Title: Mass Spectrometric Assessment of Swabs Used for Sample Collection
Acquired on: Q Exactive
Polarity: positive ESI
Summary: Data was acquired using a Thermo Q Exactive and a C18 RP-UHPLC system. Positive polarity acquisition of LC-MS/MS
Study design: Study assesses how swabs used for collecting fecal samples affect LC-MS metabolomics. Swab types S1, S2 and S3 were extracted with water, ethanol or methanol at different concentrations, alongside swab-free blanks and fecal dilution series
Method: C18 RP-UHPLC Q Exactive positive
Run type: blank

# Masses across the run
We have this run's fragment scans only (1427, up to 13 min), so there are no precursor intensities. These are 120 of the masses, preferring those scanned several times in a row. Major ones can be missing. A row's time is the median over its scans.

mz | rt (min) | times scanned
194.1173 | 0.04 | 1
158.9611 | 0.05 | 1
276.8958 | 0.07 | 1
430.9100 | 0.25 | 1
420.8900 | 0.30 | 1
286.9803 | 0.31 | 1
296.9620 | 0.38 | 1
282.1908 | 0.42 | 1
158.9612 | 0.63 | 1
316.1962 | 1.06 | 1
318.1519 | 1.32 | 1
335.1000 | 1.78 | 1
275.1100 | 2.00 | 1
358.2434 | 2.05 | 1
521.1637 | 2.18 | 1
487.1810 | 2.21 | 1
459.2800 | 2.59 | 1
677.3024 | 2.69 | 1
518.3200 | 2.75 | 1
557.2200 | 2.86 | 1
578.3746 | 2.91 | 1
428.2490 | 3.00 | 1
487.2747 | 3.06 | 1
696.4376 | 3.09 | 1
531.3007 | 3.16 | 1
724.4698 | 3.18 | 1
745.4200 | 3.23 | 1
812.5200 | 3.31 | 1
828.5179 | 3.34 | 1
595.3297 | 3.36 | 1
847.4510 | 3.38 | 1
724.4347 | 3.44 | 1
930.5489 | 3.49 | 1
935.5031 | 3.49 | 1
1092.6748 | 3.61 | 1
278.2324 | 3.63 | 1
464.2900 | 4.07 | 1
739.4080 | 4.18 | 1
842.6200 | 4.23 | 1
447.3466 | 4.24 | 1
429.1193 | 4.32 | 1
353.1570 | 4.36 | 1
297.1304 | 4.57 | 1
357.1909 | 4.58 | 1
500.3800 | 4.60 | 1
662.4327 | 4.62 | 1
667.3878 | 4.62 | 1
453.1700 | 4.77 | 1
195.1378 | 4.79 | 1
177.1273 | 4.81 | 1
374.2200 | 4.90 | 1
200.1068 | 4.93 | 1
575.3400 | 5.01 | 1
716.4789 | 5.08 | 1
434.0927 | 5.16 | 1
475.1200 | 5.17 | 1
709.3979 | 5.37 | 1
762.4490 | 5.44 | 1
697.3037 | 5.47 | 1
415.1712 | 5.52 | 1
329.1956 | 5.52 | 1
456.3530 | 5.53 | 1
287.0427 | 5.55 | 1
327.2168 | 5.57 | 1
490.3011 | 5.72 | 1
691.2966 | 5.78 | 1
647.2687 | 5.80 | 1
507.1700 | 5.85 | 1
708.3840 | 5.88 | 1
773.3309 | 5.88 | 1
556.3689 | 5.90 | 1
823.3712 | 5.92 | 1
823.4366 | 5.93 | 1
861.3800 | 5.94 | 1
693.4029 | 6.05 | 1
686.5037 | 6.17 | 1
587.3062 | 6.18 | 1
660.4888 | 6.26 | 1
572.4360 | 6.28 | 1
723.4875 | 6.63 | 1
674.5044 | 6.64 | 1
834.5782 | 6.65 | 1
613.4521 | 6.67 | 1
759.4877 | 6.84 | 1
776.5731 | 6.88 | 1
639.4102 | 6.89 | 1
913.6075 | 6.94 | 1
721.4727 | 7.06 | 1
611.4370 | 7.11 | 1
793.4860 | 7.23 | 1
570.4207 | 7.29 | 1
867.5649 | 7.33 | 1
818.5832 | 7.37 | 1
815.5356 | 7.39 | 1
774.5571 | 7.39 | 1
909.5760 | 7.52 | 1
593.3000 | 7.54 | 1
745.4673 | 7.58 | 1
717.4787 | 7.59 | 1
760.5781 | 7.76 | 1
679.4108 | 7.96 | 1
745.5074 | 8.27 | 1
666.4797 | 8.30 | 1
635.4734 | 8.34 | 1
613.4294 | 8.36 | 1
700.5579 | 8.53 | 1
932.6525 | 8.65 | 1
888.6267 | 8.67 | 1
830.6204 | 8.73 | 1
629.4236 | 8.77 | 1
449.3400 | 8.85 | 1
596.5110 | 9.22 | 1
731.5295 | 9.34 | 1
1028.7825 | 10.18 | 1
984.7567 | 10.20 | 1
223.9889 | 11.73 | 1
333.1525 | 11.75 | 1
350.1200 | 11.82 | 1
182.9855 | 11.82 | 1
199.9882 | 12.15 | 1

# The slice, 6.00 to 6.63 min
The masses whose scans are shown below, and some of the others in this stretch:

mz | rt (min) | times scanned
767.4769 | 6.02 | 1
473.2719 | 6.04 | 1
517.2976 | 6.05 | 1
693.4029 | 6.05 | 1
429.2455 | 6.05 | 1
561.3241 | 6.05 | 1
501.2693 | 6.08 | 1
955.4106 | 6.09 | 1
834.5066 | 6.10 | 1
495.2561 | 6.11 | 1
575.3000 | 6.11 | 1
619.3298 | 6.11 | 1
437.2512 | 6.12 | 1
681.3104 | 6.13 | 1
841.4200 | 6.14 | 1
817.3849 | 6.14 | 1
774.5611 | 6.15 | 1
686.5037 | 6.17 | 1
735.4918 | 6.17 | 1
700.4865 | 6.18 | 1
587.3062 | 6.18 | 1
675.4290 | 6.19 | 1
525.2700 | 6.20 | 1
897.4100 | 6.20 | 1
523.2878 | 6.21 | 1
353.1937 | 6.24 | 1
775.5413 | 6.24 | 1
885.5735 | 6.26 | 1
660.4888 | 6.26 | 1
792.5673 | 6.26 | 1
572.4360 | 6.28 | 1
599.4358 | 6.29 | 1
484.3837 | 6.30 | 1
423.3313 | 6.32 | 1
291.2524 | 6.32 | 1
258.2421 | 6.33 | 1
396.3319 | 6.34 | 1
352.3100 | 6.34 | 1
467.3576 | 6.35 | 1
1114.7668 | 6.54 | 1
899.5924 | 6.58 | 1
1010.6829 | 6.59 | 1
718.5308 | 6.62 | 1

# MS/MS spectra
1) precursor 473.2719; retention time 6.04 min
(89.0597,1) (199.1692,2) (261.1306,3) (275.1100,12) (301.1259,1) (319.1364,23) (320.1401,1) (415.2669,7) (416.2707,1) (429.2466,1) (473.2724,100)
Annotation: Tentatively CCCCCCCCCC(=O)OCCOCCOCCOCCOCCOCC(=O)O (C22H42O9, [M+Na]+). Class: Carboxylic acids and derivatives.
Possible structures for C22H42O9 [M+Na]+ (probability):
  CCCCCCCCCC(=O)OCCOCCOCCOCCOCCOCC(=O)O, p=69%
  none of these, p=31%
Fragment ions:
  473.2724: precursor
  319.1364: C12H24NaO8+
  275.1100: C10H20NaO7+
  261.1306: C10H22NaO6+
  199.1692: C12H23O2+
  89.0597: C4H9O2+

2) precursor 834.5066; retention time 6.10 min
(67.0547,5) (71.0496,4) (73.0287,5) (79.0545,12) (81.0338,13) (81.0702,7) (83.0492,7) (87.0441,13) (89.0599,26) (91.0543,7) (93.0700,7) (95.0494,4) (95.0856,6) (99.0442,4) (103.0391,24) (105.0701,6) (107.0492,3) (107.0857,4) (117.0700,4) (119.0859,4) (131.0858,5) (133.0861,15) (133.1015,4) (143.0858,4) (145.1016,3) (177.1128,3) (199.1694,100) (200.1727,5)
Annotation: Fragments with one fitting formula: 131.0858 C10H11+, 105.0701 C8H9+, 103.0391 C4H7O3+, 95.0856 C7H11+, 93.0700 C7H9+, 91.0543 C7H7+, 89.0599 C4H9O2+, 87.0441 C4H7O2+, 81.0702 C6H9+, 79.0545 C6H7+, 73.0287 C3H5O2+. Formula: undetermined. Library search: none.

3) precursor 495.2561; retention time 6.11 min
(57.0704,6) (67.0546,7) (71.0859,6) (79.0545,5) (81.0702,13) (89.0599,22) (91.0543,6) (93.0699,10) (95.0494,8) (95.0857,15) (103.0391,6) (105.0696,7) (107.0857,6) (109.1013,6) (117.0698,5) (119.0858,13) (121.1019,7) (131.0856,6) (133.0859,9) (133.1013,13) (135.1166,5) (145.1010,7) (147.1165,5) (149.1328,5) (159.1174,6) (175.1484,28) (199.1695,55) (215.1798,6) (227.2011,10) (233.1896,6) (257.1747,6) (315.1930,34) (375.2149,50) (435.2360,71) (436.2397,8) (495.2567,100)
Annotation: Appears at about the same time as scan 1, and together they fit one molecule, C22H42O9, as [M+Na]+ there and [M+2Na-H]+ here. From this scan alone: Ion C24H40NaO9+, likely [M+Na]+ of C24H40O9; structure open.
Fragment ions:
  495.2567: precursor
  435.2360: C22H36NaO7+ (C2H4O2 lost)
  315.1930: C18H28NaO3+
  257.1747: C14H25O4+
  233.1896: C16H25O+
  227.2011: C14H27O2+
  215.1798: C16H23+
  199.1695: C12H23O2+
  175.1484: C13H19+
  159.1174: C12H15+
  149.1328: C11H17+
  147.1165: C11H15+
  145.1010: C11H13+
  135.1166: C10H15+
  131.0856: C10H11+
  121.1019: C9H13+
  119.0858: C9H11+
  117.0698: C9H9+
  109.1013: C8H13+
  107.0857: C8H11+
  105.0696: C8H9+
  103.0391: C4H7O3+
  95.0857: C7H11+
  95.0494: C6H7O+
  93.0699: C7H9+
  91.0543: C7H7+
  89.0599: C4H9O2+
  81.0702: C6H9+
  79.0545: C6H7+
  71.0859: C5H11+
  67.0546: C5H7+
  57.0704: C4H9+

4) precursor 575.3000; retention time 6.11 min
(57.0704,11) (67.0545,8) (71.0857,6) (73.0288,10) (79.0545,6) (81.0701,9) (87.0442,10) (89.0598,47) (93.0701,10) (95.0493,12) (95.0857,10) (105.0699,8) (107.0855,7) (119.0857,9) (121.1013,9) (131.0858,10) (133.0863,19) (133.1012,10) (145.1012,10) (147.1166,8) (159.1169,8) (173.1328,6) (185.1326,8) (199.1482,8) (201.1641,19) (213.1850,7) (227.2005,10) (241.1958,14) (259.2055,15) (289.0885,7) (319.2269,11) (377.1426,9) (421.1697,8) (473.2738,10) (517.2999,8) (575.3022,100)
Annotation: Fragments with one fitting formula: 173.1328 C13H17+, 159.1169 C12H15+, 147.1166 C11H15+, 145.1012 C11H13+, 131.0858 C10H11+, 121.1013 C9H13+, 119.0857 C9H11+, 107.0855 C8H11+, 105.0699 C8H9+, 95.0857 C7H11+, 93.0701 C7H9+, 89.0598 C4H9O2+, 87.0442 C4H7O2+, 81.0701 C6H9+, 79.0545 C6H7+, 73.0288 C3H5O2+, 71.0857 C5H11+, 67.0545 C5H7+, 57.0704 C4H9+. Formula: undetermined. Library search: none.

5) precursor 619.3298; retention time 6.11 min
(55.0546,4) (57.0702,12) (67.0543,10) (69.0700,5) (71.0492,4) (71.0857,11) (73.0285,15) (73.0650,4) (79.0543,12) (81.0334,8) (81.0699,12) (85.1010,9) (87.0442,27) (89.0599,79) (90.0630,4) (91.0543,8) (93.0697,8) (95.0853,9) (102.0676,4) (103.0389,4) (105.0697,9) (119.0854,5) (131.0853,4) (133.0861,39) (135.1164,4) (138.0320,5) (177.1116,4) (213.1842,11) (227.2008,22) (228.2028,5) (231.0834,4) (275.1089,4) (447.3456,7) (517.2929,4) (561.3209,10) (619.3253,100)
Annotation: Fragments with one fitting formula: 131.0853 C10H11+, 119.0854 C9H11+, 105.0697 C8H9+, 103.0389 C4H7O3+, 95.0853 C7H11+, 93.0697 C7H9+, 91.0543 C7H7+, 89.0599 C4H9O2+, 87.0442 C4H7O2+, 85.1010 C6H13+, 81.0699 C6H9+, 79.0543 C6H7+, 73.0285 C3H5O2+, 71.0857 C5H11+, 69.0700 C5H9+, 67.0543 C5H7+, 57.0702 C4H9+, 55.0546 C4H7+. Tentative formulas, best first: C30H51O13+ 0.14. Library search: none.

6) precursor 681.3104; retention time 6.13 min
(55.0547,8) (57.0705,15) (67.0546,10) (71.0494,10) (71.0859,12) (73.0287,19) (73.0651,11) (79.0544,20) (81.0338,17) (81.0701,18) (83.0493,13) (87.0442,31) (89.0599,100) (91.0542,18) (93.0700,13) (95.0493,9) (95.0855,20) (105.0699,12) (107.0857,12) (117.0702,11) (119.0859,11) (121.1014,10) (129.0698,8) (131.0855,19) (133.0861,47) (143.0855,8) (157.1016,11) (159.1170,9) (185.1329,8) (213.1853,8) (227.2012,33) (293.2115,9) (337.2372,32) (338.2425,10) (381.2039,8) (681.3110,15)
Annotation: Fragments with one fitting formula: 159.1170 C12H15+, 157.1016 C12H13+, 143.0855 C11H11+, 131.0855 C10H11+, 129.0698 C10H9+, 121.1014 C9H13+, 119.0859 C9H11+, 117.0702 C9H9+, 107.0857 C8H11+, 105.0699 C8H9+, 95.0855 C7H11+, 93.0700 C7H9+, 91.0542 C7H7+, 89.0599 C4H9O2+, 87.0442 C4H7O2+, 81.0701 C6H9+, 79.0544 C6H7+, 73.0287 C3H5O2+, 71.0859 C5H11+, 67.0546 C5H7+, 57.0705 C4H9+, 55.0547 C4H7+. Tentative formulas, best first: C34H49O14+ 0.25. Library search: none.

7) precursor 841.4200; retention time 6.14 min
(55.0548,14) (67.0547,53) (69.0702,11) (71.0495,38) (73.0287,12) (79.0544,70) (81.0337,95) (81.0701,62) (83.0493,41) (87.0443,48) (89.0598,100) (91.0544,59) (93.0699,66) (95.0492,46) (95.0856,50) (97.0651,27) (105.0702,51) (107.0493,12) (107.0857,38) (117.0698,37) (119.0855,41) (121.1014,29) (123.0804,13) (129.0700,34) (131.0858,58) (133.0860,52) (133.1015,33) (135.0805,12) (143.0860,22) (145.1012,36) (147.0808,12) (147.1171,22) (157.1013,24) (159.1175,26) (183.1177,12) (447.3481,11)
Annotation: Fragments with one fitting formula: 159.1175 C12H15+, 157.1013 C12H13+, 147.1171 C11H15+, 145.1012 C11H13+, 143.0860 C11H11+, 131.0858 C10H11+, 129.0700 C10H9+, 121.1014 C9H13+, 119.0855 C9H11+, 117.0698 C9H9+, 107.0857 C8H11+, 105.0702 C8H9+, 95.0856 C7H11+, 93.0699 C7H9+, 91.0544 C7H7+, 89.0598 C4H9O2+, 87.0443 C4H7O2+, 81.0701 C6H9+, 79.0544 C6H7+, 73.0287 C3H5O2+, 71.0495 C4H7O+, 69.0702 C5H9+, 67.0547 C5H7+, 55.0548 C4H7+. Formula: undetermined. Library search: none.

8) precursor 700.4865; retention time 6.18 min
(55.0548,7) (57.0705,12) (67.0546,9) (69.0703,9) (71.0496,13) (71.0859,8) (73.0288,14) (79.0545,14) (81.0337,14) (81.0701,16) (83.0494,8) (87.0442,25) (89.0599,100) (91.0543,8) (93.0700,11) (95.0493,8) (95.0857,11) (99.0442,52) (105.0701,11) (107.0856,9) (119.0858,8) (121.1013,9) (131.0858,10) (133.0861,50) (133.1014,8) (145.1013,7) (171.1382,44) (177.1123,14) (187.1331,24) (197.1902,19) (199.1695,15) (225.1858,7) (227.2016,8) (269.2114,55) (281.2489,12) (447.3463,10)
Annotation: Fragments with one fitting formula: 145.1013 C11H13+, 131.0858 C10H11+, 121.1013 C9H13+, 119.0858 C9H11+, 107.0856 C8H11+, 105.0701 C8H9+, 95.0857 C7H11+, 93.0700 C7H9+, 91.0543 C7H7+, 89.0599 C4H9O2+, 87.0442 C4H7O2+, 81.0701 C6H9+, 79.0545 C6H7+, 73.0288 C3H5O2+, 71.0859 C5H11+, 71.0496 C4H7O+, 69.0703 C5H9+, 67.0546 C5H7+, 57.0705 C4H9+, 55.0548 C4H7+. Tentative formulas, best first: C38H71NO8P+ 0.15. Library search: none.

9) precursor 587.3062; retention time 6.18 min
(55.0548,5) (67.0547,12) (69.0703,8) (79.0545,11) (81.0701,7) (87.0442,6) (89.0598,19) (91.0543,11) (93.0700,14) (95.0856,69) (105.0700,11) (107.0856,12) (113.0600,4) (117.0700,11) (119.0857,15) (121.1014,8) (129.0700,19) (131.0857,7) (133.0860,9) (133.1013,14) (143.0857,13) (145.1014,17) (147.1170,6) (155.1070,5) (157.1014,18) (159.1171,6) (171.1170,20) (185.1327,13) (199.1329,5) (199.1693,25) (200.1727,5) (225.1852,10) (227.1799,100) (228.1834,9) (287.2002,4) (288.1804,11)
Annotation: Tentative composition C29H47O12+.
Fragment ions:
  227.1799: C17H23+
  225.1852: C14H25O2+
  199.1693: C12H23O2+
  199.1329: C11H19O3+
  185.1327: C14H17+
  171.1170: C13H15+
  159.1171: C12H15+
  157.1014: C12H13+
  155.1070: C9H15O2+
  147.1170: C11H15+
  145.1014: C11H13+
  143.0857: C11H11+
  131.0857: C10H11+
  129.0700: C10H9+
  121.1014: C9H13+
  119.0857: C9H11+
  117.0700: C9H9+
  107.0856: C8H11+
  105.0700: C8H9+
  95.0856: C7H11+
  93.0700: C7H9+
  91.0543: C7H7+
  89.0598: C4H9O2+
  87.0442: C4H7O2+
  81.0701: C6H9+
  79.0545: C6H7+
  69.0703: C5H9+
  67.0547: C5H7+
  55.0548: C4H7+

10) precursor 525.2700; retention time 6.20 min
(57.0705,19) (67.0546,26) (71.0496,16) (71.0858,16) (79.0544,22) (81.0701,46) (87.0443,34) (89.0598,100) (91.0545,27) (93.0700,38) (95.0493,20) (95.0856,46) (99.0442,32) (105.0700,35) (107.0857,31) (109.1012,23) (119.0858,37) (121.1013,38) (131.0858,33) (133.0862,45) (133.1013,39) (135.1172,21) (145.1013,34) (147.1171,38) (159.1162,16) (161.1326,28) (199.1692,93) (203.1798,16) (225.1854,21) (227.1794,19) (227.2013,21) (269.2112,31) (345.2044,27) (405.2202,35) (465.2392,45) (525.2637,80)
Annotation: Fragments with one fitting formula: 161.1326 C12H17+, 147.1171 C11H15+, 145.1013 C11H13+, 135.1172 C10H15+, 131.0858 C10H11+, 121.1013 C9H13+, 119.0858 C9H11+, 109.1012 C8H13+, 107.0857 C8H11+, 105.0700 C8H9+, 95.0856 C7H11+, 93.0700 C7H9+, 91.0545 C7H7+, 89.0598 C4H9O2+, 87.0443 C4H7O2+, 81.0701 C6H9+, 79.0544 C6H7+, 71.0858 C5H11+, 71.0496 C4H7O+, 67.0546 C5H7+, 57.0705 C4H9+. Formula: undetermined. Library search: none.

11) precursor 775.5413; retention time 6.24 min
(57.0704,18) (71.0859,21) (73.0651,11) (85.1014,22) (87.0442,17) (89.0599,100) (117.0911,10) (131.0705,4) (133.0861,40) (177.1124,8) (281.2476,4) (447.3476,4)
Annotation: Tentatively CCCCCCCCCCOCCOCCOCCOCCOCCOCCOCCOCCOCCOCCOCCOCCOCCOCCO or a related isomer (C38H78O15, [M+H]+).
Possible structures for C38H78O15 [M+H]+ (probability):
  CCCCCCCCCCOCCOCCOCCOCCOCCOCCOCCOCCOCCOCCOCCOCCOCCOCCO, p=16%
  none of these, p=84%
Fragment ions:
  281.2476: C18H33O2+
  117.0911: C6H13O2+
  89.0599: C4H9O2+
  87.0442: C4H7O2+
  85.1014: C6H13+
  73.0651: C4H9O+
  71.0859: C5H11+
  57.0704: C4H9+

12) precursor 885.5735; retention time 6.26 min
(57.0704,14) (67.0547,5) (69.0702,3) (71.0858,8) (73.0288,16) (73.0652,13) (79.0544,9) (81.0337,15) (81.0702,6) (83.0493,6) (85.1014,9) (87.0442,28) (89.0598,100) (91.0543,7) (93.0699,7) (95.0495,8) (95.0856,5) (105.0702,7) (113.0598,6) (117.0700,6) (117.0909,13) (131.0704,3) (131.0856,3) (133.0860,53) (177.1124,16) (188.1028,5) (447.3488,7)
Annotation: Tentative composition C42H86NaO17+. This ion alone may not settle the call.
Fragment ions:
  447.3488: C28H47O4+
  117.0909: C6H13O2+
  117.0700: C9H9+
  113.0598: C6H9O2+
  105.0702: C8H9+
  95.0856: C7H11+
  95.0495: C6H7O+
  93.0699: C7H9+
  91.0543: C7H7+
  89.0598: C4H9O2+
  87.0442: C4H7O2+
  85.1014: C6H13+
  83.0493: C5H7O+
  81.0702: C6H9+
  81.0337: C5H5O+
  79.0544: C6H7+
  73.0652: C4H9O+
  73.0288: C3H5O2+
  71.0858: C5H11+
  67.0547: C5H7+
  57.0704: C4H9+

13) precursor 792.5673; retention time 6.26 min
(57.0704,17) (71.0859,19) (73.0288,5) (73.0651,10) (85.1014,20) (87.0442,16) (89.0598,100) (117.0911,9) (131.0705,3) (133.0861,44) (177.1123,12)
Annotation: Elutes with scan 11, and together they fit one molecule, C38H78O15, as [M+H]+ there and [M+NH4]+ here. Likely CCCCCCCCCCOCCOCCOCCOCCOCCOCCOCCOCCOCCOCCOCCOCCOCCOCCO or a close isomer (C38H78O15, [M+NH4]+). Class: Organooxygen compounds.
Fragment ions:
  117.0911: C6H13O2+
  89.0598: C4H9O2+
  87.0442: C4H7O2+
  85.1014: C6H13+
  73.0651: C4H9O+
  73.0288: C3H5O2+
  71.0859: C5H11+
  57.0704: C4H9+

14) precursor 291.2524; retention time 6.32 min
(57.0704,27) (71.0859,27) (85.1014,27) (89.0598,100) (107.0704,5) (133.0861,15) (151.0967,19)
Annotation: Tentatively 2-[2-(2-decoxyethoxy)ethoxy]ethanol, CCCCCCCCCCOCCOCCOCCO or a related isomer (C16H34O4, [M+H]+). Class: Organooxygen compounds.
Fragment ions:
  151.0967: C6H15O4+
  107.0704: C4H11O3+
  85.1014: C6H13+
  71.0859: C5H11+
  57.0704: C4H9+

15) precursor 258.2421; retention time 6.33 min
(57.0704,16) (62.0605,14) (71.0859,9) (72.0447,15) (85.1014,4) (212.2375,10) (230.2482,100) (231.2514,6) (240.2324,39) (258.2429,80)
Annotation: Ion C15H32NO2+, likely [M+H]+ of C15H31NO2; structure open. Class: Carboxylic acids and derivatives.
Possible structures for C15H31NO2 [M+H]+ (probability):
  CCCCCCCCCCCCN(C=O)CCO (in silico), p=20%
  none of these, p=80%
Fragment ions:
  258.2429: precursor
  240.2324: C15H30NO+ (H2O lost)
  230.2482: C14H32NO+ (CO lost)
  212.2375: C14H30N+ (CH2O2 lost)
  85.1014: C6H13+
  72.0447: C3H6NO+
  71.0859: C5H11+
  62.0605: C2H8NO+
  57.0704: C4H9+

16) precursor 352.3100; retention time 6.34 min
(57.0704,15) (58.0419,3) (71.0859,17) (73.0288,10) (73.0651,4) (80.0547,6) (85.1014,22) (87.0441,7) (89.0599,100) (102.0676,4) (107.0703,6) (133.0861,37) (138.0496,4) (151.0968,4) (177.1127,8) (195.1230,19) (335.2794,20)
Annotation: Fragments with one fitting formula: 107.0703 C4H11O3+, 89.0599 C4H9O2+, 87.0441 C4H7O2+, 85.1014 C6H13+, 73.0288 C3H5O2+, 71.0859 C5H11+, 57.0704 C4H9+. Formula: undetermined. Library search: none.

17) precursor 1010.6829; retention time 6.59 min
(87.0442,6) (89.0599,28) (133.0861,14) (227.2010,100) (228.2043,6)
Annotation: Ion C48H100NO20+, likely [M+NH4]+ of C48H96O20; structure open.
Possible structures for C48H96O20 [M+NH4]+ (probability):
  CCCCCCCCCCCC(=O)OCCOCCOCCOCCOCCOCCOCCOCCOCCOCCOCCOCCOCCOCCOCCOCCOCCOCCO (in silico), p=19%
  none of these, p=81%
Fragment ions:
  227.2010: C14H27O2+
  89.0599: C4H9O2+
  87.0442: C4H7O2+

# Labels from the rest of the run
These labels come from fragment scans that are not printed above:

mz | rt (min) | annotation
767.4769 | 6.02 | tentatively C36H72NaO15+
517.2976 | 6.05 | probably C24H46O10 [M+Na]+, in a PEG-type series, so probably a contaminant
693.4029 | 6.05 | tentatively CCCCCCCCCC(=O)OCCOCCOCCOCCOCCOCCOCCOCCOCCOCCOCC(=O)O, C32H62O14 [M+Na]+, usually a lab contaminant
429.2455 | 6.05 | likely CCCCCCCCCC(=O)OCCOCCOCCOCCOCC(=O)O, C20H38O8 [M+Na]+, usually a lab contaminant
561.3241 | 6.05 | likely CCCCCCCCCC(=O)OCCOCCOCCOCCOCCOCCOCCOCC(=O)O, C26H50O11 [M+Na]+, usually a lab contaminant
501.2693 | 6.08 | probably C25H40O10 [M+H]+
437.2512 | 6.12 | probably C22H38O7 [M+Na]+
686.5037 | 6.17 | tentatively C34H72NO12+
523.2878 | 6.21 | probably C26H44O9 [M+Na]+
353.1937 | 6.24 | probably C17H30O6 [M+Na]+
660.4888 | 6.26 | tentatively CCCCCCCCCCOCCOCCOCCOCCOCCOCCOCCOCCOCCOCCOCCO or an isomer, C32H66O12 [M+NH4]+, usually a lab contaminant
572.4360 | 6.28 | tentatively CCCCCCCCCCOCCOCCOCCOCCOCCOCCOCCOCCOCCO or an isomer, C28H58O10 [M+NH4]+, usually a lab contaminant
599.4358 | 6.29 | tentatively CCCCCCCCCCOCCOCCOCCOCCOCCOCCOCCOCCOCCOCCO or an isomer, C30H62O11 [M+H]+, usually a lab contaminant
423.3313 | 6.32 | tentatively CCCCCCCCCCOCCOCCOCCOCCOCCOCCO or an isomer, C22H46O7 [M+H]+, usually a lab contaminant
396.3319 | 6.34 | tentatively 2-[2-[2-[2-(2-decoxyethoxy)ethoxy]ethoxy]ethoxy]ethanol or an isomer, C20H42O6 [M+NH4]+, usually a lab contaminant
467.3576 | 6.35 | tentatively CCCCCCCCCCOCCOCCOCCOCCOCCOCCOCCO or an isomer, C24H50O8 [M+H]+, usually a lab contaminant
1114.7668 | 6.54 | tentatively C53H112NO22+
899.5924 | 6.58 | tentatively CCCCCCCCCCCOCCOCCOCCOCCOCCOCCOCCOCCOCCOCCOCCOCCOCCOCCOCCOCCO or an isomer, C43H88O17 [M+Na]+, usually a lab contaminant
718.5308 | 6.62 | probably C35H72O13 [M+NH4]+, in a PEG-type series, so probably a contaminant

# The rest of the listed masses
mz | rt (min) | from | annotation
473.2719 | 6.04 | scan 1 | tentatively CCCCCCCCCC(=O)OCCOCCOCCOCCOCCOCC(=O)O, C22H42O9 [M+Na]+, usually a lab contaminant
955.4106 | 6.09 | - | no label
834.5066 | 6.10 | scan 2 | no label
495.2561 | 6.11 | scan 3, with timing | probably C24H40O9 [M+Na]+, though it may just be [M+2Na-H]+ of the molecule that gives 473.2719 (tentatively CCCCCCCCCC(=O)OCCOCCOCCOCCOCCOCC(=O)O), usually a lab contaminant
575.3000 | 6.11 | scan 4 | no label
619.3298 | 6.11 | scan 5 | no label
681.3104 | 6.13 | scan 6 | no label
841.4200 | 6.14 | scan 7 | no label
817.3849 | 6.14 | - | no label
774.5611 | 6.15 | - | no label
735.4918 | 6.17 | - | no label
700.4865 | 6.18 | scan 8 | no label
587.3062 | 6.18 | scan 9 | tentatively C29H47O12+
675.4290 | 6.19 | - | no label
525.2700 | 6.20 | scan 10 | no label
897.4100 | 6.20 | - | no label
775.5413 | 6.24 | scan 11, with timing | probably [M+H]+ of the molecule that gives 792.5673 (C38H78O15), usually a lab contaminant
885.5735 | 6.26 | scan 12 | tentatively C42H86NaO17+
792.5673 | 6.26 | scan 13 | likely CCCCCCCCCCOCCOCCOCCOCCOCCOCCOCCOCCOCCOCCOCCOCCOCCOCCO or an isomer, C38H78O15 [M+NH4]+, usually a lab contaminant
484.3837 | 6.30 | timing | probably [M+NH4]+ of the molecule that gives 467.3576 (tentatively CCCCCCCCCCOCCOCCOCCOCCOCCOCCOCCO or an isomer), usually a lab contaminant
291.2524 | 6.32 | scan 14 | tentatively 2-[2-(2-decoxyethoxy)ethoxy]ethanol or an isomer, C16H34O4 [M+H]+, usually a lab contaminant
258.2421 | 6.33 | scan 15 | probably C15H31NO2 [M+H]+
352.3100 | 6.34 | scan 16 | no label
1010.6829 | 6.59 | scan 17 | probably C48H96O20 [M+NH4]+

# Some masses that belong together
- At 6.26 min, 2 masses probably come from one molecule, likely CCCCCCCCCCOCCOCCOCCOCCOCCOCCOCCOCCOCCOCCOCCOCCOCCOCCO or an isomer (C38H78O15), usually a lab contaminant: 792.5673 [M+NH4]+ and 775.5413 [M+H]+.
- At 6.35 min, 2 masses probably come from one molecule, tentatively CCCCCCCCCCOCCOCCOCCOCCOCCOCCOCCO or an isomer (C24H50O8), usually a lab contaminant: 467.3576 [M+H]+ and 484.3837 [M+NH4]+.